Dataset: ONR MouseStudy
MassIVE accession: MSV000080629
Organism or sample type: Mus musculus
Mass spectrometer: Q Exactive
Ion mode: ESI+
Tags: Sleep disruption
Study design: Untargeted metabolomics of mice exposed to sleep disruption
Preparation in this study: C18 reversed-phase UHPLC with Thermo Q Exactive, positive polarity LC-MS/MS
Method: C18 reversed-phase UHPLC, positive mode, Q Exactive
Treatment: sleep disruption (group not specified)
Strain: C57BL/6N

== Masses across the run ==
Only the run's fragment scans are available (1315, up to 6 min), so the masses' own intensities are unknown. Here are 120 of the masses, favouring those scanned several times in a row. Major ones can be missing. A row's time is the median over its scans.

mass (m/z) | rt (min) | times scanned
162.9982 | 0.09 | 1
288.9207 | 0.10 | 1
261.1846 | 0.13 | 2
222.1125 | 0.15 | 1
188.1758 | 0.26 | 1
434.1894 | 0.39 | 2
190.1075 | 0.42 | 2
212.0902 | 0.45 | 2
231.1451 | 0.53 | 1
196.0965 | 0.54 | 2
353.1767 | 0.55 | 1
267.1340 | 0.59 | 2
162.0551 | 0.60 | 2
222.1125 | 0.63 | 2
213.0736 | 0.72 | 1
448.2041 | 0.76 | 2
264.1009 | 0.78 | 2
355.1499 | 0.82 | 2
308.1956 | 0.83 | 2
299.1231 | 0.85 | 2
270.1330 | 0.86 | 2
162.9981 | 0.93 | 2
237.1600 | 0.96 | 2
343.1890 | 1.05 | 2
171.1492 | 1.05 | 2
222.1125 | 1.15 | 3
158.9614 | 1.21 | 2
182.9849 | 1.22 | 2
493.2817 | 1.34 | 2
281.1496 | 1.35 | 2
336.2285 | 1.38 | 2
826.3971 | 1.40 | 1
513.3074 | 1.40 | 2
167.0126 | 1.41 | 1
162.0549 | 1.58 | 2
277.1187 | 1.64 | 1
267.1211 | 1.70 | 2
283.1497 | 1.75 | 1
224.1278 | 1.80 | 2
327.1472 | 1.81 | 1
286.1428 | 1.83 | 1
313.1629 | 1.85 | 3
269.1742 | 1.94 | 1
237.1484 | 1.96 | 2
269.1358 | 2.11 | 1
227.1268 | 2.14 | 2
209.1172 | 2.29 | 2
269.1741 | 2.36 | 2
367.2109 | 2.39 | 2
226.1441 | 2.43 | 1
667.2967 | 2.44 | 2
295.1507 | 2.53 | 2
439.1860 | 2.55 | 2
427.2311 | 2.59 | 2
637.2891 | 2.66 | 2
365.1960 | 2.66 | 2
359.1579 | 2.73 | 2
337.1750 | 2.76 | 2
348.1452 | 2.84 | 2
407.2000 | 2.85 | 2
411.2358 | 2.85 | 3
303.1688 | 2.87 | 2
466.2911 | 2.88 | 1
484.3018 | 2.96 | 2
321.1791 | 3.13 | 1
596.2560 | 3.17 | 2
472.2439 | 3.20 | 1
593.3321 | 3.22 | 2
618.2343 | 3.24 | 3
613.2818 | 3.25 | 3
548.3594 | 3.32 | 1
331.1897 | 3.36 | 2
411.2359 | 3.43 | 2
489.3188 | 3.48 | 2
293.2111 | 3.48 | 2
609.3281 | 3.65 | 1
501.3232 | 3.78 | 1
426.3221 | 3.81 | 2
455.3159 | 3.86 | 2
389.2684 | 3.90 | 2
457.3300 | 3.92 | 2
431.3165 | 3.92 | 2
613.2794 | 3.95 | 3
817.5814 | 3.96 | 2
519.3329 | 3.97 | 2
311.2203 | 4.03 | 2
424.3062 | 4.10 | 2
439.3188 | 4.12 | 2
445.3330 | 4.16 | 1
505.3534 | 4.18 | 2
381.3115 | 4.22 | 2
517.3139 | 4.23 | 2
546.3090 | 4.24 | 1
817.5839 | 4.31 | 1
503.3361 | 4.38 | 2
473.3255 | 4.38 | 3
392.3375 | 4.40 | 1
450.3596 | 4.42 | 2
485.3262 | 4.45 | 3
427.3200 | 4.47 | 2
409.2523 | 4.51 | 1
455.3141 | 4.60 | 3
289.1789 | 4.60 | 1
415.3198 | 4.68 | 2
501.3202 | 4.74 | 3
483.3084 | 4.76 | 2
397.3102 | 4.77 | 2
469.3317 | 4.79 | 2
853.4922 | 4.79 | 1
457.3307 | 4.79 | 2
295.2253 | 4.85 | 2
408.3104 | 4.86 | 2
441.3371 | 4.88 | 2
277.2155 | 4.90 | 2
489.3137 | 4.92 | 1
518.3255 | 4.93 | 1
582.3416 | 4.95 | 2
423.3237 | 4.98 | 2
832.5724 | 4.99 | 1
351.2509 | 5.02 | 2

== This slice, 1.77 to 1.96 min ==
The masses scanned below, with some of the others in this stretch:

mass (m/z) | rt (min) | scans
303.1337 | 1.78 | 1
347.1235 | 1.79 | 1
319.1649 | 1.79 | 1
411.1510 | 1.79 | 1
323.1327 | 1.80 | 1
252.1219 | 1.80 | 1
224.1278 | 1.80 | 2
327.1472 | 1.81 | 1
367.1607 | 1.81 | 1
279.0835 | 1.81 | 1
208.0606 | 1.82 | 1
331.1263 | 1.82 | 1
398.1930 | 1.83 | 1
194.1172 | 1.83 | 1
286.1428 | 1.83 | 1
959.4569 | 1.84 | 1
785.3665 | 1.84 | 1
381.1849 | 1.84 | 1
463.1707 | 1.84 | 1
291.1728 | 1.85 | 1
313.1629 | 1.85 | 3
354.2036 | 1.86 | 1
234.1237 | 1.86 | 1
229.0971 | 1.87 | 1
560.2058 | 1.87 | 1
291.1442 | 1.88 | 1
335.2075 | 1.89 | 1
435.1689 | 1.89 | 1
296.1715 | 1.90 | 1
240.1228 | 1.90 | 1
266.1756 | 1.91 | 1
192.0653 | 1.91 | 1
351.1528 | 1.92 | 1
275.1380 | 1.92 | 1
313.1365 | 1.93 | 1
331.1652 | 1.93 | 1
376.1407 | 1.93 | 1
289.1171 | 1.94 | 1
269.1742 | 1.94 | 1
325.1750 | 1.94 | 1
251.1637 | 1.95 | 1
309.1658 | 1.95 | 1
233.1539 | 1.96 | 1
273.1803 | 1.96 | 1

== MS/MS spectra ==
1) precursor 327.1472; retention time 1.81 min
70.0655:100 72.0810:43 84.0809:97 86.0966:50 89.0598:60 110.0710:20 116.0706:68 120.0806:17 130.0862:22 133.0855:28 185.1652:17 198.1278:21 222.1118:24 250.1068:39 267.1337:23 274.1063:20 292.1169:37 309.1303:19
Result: By mass alone: 120.0806 C8H10N+, 116.0706 C5H10NO2+, 110.0710 C5H8N3+, 89.0598 C4H9O2+, 86.0966 C5H12N+, 84.0809 C5H10N+, 72.0810 C4H10N+, 70.0655 C4H8N+. Commonly read as 120.0806 (phenylalanine immonium), 110.0710 (histidine immonium), 89.0598 (polyethylene glycol unit), though other structures fit.

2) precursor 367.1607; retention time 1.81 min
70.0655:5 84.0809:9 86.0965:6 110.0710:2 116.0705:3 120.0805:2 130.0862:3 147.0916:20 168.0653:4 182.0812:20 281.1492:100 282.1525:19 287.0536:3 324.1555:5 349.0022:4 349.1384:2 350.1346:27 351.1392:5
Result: Tentative composition C16H23N4O6+. This scan alone may not settle the call. Estimated probability 0.79.
Peak formulas, by exact mass:
70.0655 C4H8N+
84.0809 C5H10N+
86.0965 C5H12N+
147.0916 C9H11N2+
168.0653 C8H10NO3+
182.0812 C9H12NO3+
281.1492 C14H21N2O4+
324.1555 C15H22N3O5+
350.1346 C16H20N3O6+

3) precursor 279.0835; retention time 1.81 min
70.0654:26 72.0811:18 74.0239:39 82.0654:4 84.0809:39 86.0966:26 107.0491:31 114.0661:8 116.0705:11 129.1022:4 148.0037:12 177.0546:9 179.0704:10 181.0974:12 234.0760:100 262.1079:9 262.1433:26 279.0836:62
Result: By mass alone: 116.0705 C5H10NO2+, 86.0966 C5H12N+, 84.0809 C5H10N+, 74.0239 C2H4NO2+, 72.0811 C4H10N+, 70.0654 C4H8N+. Commonly read as 86.0966 (leucine or isoleucine immonium), 84.0809 (lysine or pipecolate immonium), 70.0654 (proline immonium), though other structures fit.

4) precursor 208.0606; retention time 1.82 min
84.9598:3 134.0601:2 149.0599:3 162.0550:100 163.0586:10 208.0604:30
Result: Likely formula C10H9NO4 ([M+H]+, ion C10H10NO4+). Estimated probability 0.91.
Peak formulas, by exact mass:
162.0550 C9H8NO2+
208.0604 precursor

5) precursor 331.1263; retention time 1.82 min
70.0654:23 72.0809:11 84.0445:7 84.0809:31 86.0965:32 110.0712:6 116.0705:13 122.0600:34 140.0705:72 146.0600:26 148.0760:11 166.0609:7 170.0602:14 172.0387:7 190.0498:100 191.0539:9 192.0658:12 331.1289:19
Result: By mass alone: 116.0705 C5H10NO2+, 86.0965 C5H12N+, 84.0809 C5H10N+, 84.0445 C4H6NO+, 72.0809 C4H10N+, 70.0654 C4H8N+. Commonly read as 86.0965 (leucine or isoleucine immonium), 84.0809 (lysine or pipecolate immonium), 70.0654 (proline immonium), though other structures fit. Tentative formulas, best first: C12H19N4O7+ 0.09.

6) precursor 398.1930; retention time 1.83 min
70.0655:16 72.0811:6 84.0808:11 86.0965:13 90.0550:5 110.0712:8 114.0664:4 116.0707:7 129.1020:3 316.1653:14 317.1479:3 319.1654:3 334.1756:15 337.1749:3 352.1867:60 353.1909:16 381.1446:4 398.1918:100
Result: Tentative composition C18H28N3O7+. Estimated probability 0.72.
Peak formulas, by exact mass:
70.0655 C4H8N+
72.0811 C4H10N+
84.0808 C5H10N+
86.0965 C5H12N+
90.0550 C3H8NO2+
110.0712 C5H8N3+
114.0664 C4H8N3O+
116.0707 C5H10NO2+
129.1020 C6H13N2O+
316.1653 C17H22N3O3+
317.1479 C17H21N2O4+
319.1654 C17H23N2O4+
334.1756 C17H24N3O4+
337.1749 C17H25N2O5+
352.1867 C17H26N3O5+
398.1918 precursor

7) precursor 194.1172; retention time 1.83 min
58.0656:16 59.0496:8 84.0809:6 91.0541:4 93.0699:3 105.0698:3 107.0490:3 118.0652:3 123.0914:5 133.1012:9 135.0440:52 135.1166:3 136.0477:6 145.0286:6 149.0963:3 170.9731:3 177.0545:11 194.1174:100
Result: The ion is C11H16NO2+. Estimated probability 1.00.
Peak formulas, by exact mass:
58.0656 C3H8N+
59.0496 C3H7O+
84.0809 C5H10N+
91.0541 C7H7+
93.0699 C7H9+
105.0698 C8H9+
107.0490 C7H7O+
118.0652 C8H8N+
135.0440 C8H7O2+
135.1166 C10H15+
149.0963 C10H13O+
194.1174 precursor
Structure candidates for C11H16NO2 [M]+, most likely first:
(4-carboxyphenyl)methyl-trimethylazanium, C[N+](C)(C)Cc1ccc(C(=O)O)cc1 (0.15)
none of these (0.85)

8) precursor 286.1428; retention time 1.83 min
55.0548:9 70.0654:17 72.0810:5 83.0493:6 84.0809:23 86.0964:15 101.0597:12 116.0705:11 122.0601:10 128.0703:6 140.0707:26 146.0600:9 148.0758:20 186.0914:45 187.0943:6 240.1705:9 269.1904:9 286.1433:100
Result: The ion is C17H20NO3+. This scan alone may not settle the call. Estimated probability 0.94.
Peak formulas, by exact mass:
55.0548 C4H7+
70.0654 C4H8N+
72.0810 C4H10N+
83.0493 C5H7O+
84.0809 C5H10N+
86.0964 C5H12N+
101.0597 C5H9O2+
116.0705 C5H10NO2+
122.0601 C7H8NO+
128.0703 C6H10NO2+
140.0707 C7H10NO2+
146.0600 C9H8NO+
148.0758 C9H10NO+
186.0914 C12H12NO+
286.1433 precursor

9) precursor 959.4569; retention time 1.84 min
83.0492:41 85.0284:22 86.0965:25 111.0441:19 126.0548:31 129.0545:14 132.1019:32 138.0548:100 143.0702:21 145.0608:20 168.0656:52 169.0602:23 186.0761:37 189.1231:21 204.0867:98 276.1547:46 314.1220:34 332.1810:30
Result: By mass alone: 169.0602 C7H9N2O3+, 145.0608 C5H9N2O3+, 86.0965 C5H12N+, 85.0284 C4H5O2+. Commonly read as 86.0965 (leucine or isoleucine immonium), though other structures fit.

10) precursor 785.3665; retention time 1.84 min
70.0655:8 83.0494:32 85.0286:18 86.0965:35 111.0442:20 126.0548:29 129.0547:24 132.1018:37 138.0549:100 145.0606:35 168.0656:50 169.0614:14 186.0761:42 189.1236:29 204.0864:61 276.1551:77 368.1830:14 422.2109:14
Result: By mass alone: 145.0606 C5H9N2O3+, 86.0965 C5H12N+, 85.0286 C4H5O2+, 83.0494 C5H7O+, 70.0655 C4H8N+. Commonly read as 86.0965 (leucine or isoleucine immonium), though other structures fit.

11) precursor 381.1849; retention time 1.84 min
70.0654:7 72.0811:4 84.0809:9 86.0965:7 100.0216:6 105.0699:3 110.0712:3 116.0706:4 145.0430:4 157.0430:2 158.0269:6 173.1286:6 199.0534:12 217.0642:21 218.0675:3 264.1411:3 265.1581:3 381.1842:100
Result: By mass alone: 116.0706 C5H10NO2+, 105.0699 C8H9+, 86.0965 C5H12N+, 84.0809 C5H10N+, 72.0811 C4H10N+, 70.0654 C4H8N+. Commonly read as 86.0965 (leucine or isoleucine immonium), 84.0809 (lysine or pipecolate immonium), 70.0654 (proline immonium), though other structures fit. Tentative formulas, best first: C19H29N2O4S+ 0.11.

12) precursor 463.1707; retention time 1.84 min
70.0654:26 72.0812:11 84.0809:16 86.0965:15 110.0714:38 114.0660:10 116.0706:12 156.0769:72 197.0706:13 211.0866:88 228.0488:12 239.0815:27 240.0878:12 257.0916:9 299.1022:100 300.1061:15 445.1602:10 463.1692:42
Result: Likely metal adduct ion. Estimated probability 0.65.

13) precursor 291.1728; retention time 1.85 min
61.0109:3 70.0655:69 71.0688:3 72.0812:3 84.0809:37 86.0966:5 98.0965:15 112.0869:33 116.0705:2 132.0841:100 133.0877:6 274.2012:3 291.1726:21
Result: Likely formula C13H26N2O3S ([M+H]+, ion C13H27N2O3S+). Estimated probability 0.96.
Peak formulas, by exact mass:
70.0655 C4H8N+
84.0809 C5H10N+
86.0966 C5H12N+
98.0965 C6H12N+
132.0841 C6H14NS+
291.1726 precursor

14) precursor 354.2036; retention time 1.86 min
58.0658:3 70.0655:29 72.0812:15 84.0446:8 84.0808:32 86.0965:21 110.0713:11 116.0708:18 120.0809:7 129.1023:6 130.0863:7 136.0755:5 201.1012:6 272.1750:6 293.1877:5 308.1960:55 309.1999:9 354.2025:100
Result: By mass alone: 120.0809 C8H10N+, 116.0708 C5H10NO2+, 86.0965 C5H12N+, 84.0808 C5H10N+, 84.0446 C4H6NO+, 72.0812 C4H10N+, 70.0655 C4H8N+, 58.0658 C3H8N+. Commonly read as 86.0965 (leucine or isoleucine immonium), 84.0808 (lysine or pipecolate immonium), 70.0655 (proline immonium), though other structures fit. Tentative formulas, best first: C17H28N3O5+ 0.32.

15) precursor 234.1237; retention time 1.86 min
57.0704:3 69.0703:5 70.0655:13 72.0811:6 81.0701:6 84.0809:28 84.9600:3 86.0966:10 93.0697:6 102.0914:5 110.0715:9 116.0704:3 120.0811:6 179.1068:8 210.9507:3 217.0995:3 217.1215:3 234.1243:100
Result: Tentative composition C12H16N3O2+. This scan alone may not settle the call. Estimated probability 0.76.
Peak formulas, by exact mass:
57.0704 C4H9+
69.0703 C5H9+
70.0655 C4H8N+
72.0811 C4H10N+
81.0701 C6H9+
84.0809 C5H10N+
86.0966 C5H12N+
93.0697 C7H9+
102.0914 C5H12NO+
110.0715 C5H8N3+
116.0704 C5H10NO2+
120.0811 C8H10N+
179.1068 C11H15O2+
217.1215 C12H15N3O+•
234.1243 precursor

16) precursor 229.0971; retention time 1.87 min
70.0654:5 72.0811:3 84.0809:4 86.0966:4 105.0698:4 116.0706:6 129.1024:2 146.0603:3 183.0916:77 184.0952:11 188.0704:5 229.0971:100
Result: Tentative composition C13H13N2O2+. Estimated probability 0.76.
Peak formulas, by exact mass:
70.0654 C4H8N+
105.0698 C8H9+
146.0603 C9H8NO+
183.0916 C12H11N2+
188.0704 C11H10NO2+
229.0971 precursor
Structure candidates for C13H12N2O2 [M+H]+, most likely first:
CC1=NC(C(=O)O)Cc2c1[nH]c1ccccc21 (0.32)
none of these (0.68)

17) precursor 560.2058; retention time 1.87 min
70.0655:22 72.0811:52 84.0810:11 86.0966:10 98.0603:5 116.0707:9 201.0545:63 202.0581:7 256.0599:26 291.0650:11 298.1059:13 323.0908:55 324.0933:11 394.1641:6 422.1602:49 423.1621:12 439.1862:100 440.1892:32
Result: By mass alone: 116.0707 C5H10NO2+, 98.0603 C5H8NO+, 86.0966 C5H12N+, 84.0810 C5H10N+, 72.0811 C4H10N+, 70.0655 C4H8N+. Commonly read as 70.0655 (proline immonium), though other structures fit.

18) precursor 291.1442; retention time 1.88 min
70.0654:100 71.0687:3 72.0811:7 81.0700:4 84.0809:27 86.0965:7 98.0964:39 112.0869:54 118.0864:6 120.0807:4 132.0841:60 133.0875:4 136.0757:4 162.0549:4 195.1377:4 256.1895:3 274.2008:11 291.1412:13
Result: Tentative composition C14H19N4O3+. The call may need more than this one scan. Estimated probability 0.65.
Peak formulas, by exact mass:
70.0654 C4H8N+
72.0811 C4H10N+
81.0700 C6H9+
84.0809 C5H10N+
86.0965 C5H12N+
98.0964 C6H12N+
112.0869 C5H10N3+
118.0864 C5H12NO2+
120.0807 C8H10N+
136.0757 C8H10NO+
Structure candidates for C14H18N4O3 [M+H]+, most likely first:
N=C(N)NCC(O)CC(=O)NC(=O)C=Cc1ccccc1 (in silico) (0.13)
none of these (0.87)

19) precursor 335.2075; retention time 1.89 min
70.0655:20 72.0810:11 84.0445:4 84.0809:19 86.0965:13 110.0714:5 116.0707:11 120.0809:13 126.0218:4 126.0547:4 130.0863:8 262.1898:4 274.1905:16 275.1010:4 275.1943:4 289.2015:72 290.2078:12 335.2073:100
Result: Tentative composition C17H27N4O3+. This scan alone may not settle the call. Estimated probability 0.82.
Peak formulas, by exact mass:
70.0655 C4H8N+
72.0810 C4H10N+
84.0445 C4H6NO+
84.0809 C5H10N+
86.0965 C5H12N+
110.0714 C5H8N3+
116.0707 C5H10NO2+
120.0809 C8H10N+
126.0547 C6H8NO2+
130.0863 C6H12NO2+
262.1898 C15H24N3O+
274.1905 C16H24N3O+
289.2015 C16H25N4O+
335.2073 precursor

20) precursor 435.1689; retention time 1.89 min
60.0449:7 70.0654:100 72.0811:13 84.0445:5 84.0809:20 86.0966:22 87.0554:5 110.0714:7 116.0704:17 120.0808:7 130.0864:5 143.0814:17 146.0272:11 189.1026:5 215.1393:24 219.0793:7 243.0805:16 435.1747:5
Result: Tentative formulas, best first: C20H27N4O5S+ 0.53. The first would be C20H26N4O5S as [M+H]+. Assuming C20H27N4O5S+: assigned product ions: 215.1393 C10H19N2O3+, 189.1026 C11H13N2O+, 146.0272 C5H8NO2S+, 143.0814 C6H11N2O2+, 130.0864 C6H12NO2+, 120.0808 C8H10N+, 116.0704 C5H10NO2+, 110.0714 C5H8N3+, 87.0554 C3H7N2O+, 86.0966 C5H12N+, 84.0809 C5H10N+, 84.0445 C4H6NO+, 72.0811 C4H10N+, 70.0654 C4H8N+, 60.0449 C2H6NO+.

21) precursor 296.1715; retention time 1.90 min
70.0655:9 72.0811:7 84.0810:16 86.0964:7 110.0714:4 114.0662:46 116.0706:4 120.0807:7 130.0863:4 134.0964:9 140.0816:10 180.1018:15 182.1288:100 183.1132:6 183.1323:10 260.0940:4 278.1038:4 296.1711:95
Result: By mass alone: 140.0816 C6H10N3O+, 134.0964 C9H12N+, 120.0807 C8H10N+, 86.0964 C5H12N+, 84.0810 C5H10N+, 72.0811 C4H10N+, 70.0655 C4H8N+. Commonly read as 84.0810 (lysine or pipecolate immonium), though other structures fit. Tentative formulas, best first: C13H22N5O3+ 0.19.

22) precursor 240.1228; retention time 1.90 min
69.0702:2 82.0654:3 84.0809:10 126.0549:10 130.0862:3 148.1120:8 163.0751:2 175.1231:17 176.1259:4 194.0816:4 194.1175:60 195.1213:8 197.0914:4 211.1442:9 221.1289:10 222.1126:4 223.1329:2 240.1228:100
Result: Likely formula C12H17NO4 ([M+H]+, ion C12H18NO4+). Estimated probability 0.97. Likely class: Carboxylic acids and derivatives.
Peak formulas, by exact mass:
69.0702 C5H9+
82.0654 C5H8N+
84.0809 C5H10N+
126.0549 C6H8NO2+
130.0862 C6H12NO2+
148.1120 C10H14N+
163.0751 C10H11O2+
194.0816 C10H12NO3+
194.1175 C11H16NO2+
222.1126 C12H16NO3+
240.1228 precursor

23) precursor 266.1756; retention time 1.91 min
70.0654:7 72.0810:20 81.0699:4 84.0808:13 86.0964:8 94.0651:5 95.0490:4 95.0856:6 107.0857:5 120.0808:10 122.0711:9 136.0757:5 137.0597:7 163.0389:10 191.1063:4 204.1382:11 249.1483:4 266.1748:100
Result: The ion is C15H24NO3+. Estimated probability 0.99.
Peak formulas, by exact mass:
70.0654 C4H8N+
72.0810 C4H10N+
81.0699 C6H9+
84.0808 C5H10N+
86.0964 C5H12N+
94.0651 C6H8N+
95.0490 C6H7O+
95.0856 C7H11+
107.0857 C8H11+
120.0808 C8H10N+
136.0757 C8H10NO+
137.0597 C8H9O2+
191.1063 C12H15O2+
204.1382 C13H18NO+
249.1483 C15H21O3+
266.1748 precursor

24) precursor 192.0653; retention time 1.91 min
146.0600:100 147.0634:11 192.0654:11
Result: [M+H]+ of C10H9NO3; best candidate, uncertain: 5-hydroxyindole-3-acetic acid, O=C(O)Cc1c[nH]c2ccc(O)cc12. Estimated probability 0.56. Likely class: Indoles and derivatives.
Peak formulas, by exact mass:
146.0600 C9H8NO+
192.0654 precursor
Structure candidates for C10H9NO3 [M+H]+, most likely first:
5-hydroxyindole-3-acetic acid, O=C(O)Cc1c[nH]c2ccc(O)cc12 (0.56)
(2-oxo-2,3-dihydro-1H-indol-3-yl)acetic acid, O=C(O)CC1C(O)=Nc2ccccc21 (0.07)
none of these (0.37)

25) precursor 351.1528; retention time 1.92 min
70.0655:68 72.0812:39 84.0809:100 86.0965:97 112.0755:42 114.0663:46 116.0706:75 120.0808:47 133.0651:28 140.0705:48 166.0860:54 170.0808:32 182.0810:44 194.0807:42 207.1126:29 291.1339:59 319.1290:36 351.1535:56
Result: Tentative composition C17H23N2O6+. Estimated probability 0.78.
Peak formulas, by exact mass:
70.0655 C4H8N+
72.0812 C4H10N+
84.0809 C5H10N+
86.0965 C5H12N+
112.0755 C6H10NO+
116.0706 C5H10NO2+
120.0808 C8H10N+
133.0651 C9H9O+
140.0705 C7H10NO2+
166.0860 C9H12NO2+
170.0808 C8H12NO3+
182.0810 C9H12NO3+
194.0807 C10H12NO3+
207.1126 C11H15N2O2+
291.1339 C15H19N2O4+
319.1290 C16H19N2O5+
351.1535 precursor

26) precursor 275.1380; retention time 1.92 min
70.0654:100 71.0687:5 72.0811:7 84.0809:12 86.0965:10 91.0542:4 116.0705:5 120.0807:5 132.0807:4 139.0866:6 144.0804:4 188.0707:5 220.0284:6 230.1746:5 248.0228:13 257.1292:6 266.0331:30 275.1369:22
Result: Likely formula C15H18N2O3 ([M+H]+, ion C15H19N2O3+). This scan alone may not settle the call. Estimated probability 0.84.
Peak formulas, by exact mass:
70.0654 C4H8N+
72.0811 C4H10N+
84.0809 C5H10N+
86.0965 C5H12N+
91.0542 C7H7+
116.0705 C5H10NO2+
120.0807 C8H10N+
139.0866 C7H11N2O+
188.0707 C11H10NO2+
257.1292 C15H17N2O2+
275.1369 precursor

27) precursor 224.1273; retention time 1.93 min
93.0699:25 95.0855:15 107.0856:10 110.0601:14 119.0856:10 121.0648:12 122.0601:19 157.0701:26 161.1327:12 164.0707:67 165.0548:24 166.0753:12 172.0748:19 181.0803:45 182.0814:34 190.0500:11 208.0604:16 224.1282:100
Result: Tentative composition C12H18NO3+. Estimated probability 0.89.
Peak formulas, by exact mass:
93.0699 C7H9+
95.0855 C7H11+
107.0856 C8H11+
110.0601 C6H8NO+
119.0856 C9H11+
121.0648 C8H9O+
122.0601 C7H8NO+
164.0707 C9H10NO2+
165.0548 C9H9O3+
172.0748 C11H10NO+
182.0814 C9H12NO3+
224.1282 precursor

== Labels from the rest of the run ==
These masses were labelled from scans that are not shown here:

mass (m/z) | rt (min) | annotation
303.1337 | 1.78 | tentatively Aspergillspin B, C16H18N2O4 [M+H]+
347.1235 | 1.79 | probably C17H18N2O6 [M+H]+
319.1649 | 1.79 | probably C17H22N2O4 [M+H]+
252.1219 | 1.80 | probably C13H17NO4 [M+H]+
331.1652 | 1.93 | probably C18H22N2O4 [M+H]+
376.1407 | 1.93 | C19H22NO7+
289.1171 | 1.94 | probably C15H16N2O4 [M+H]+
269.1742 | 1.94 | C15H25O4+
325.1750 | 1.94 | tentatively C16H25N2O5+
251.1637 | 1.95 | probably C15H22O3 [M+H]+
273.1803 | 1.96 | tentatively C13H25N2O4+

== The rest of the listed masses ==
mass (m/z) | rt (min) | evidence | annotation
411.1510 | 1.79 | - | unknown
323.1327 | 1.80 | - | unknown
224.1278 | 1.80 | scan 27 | tentatively C12H18NO3+
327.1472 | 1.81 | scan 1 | unknown
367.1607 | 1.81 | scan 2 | tentatively C16H23N4O6+
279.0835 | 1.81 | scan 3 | unknown
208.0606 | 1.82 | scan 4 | probably C10H9NO4 [M+H]+
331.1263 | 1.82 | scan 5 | unknown
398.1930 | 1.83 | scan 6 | tentatively C18H28N3O7+
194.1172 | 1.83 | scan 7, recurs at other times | C11H16NO2+ (perhaps background, or a peak's tail)
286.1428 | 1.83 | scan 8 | probably C17H20NO3+
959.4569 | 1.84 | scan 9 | unknown
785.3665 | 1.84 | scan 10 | unknown
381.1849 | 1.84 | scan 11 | unknown
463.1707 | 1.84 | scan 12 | probably a metal adduct ion
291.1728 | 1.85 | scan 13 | probably C13H26N2O3S [M+H]+
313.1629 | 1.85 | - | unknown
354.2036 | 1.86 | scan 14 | unknown
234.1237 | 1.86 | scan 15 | tentatively C12H16N3O2+
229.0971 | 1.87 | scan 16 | tentatively C13H13N2O2+
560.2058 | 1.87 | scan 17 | unknown
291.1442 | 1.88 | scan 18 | tentatively C14H19N4O3+
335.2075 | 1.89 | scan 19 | tentatively C17H27N4O3+
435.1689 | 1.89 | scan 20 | unknown
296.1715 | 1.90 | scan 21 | unknown
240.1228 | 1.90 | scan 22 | probably C12H17NO4 [M+H]+
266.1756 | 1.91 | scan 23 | C15H24NO3+
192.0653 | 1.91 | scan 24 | tentatively 5-hydroxyindole-3-acetic acid, C10H9NO3 [M+H]+
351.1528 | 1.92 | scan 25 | tentatively C17H23N2O6+
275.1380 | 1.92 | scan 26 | probably C15H18N2O3 [M+H]+
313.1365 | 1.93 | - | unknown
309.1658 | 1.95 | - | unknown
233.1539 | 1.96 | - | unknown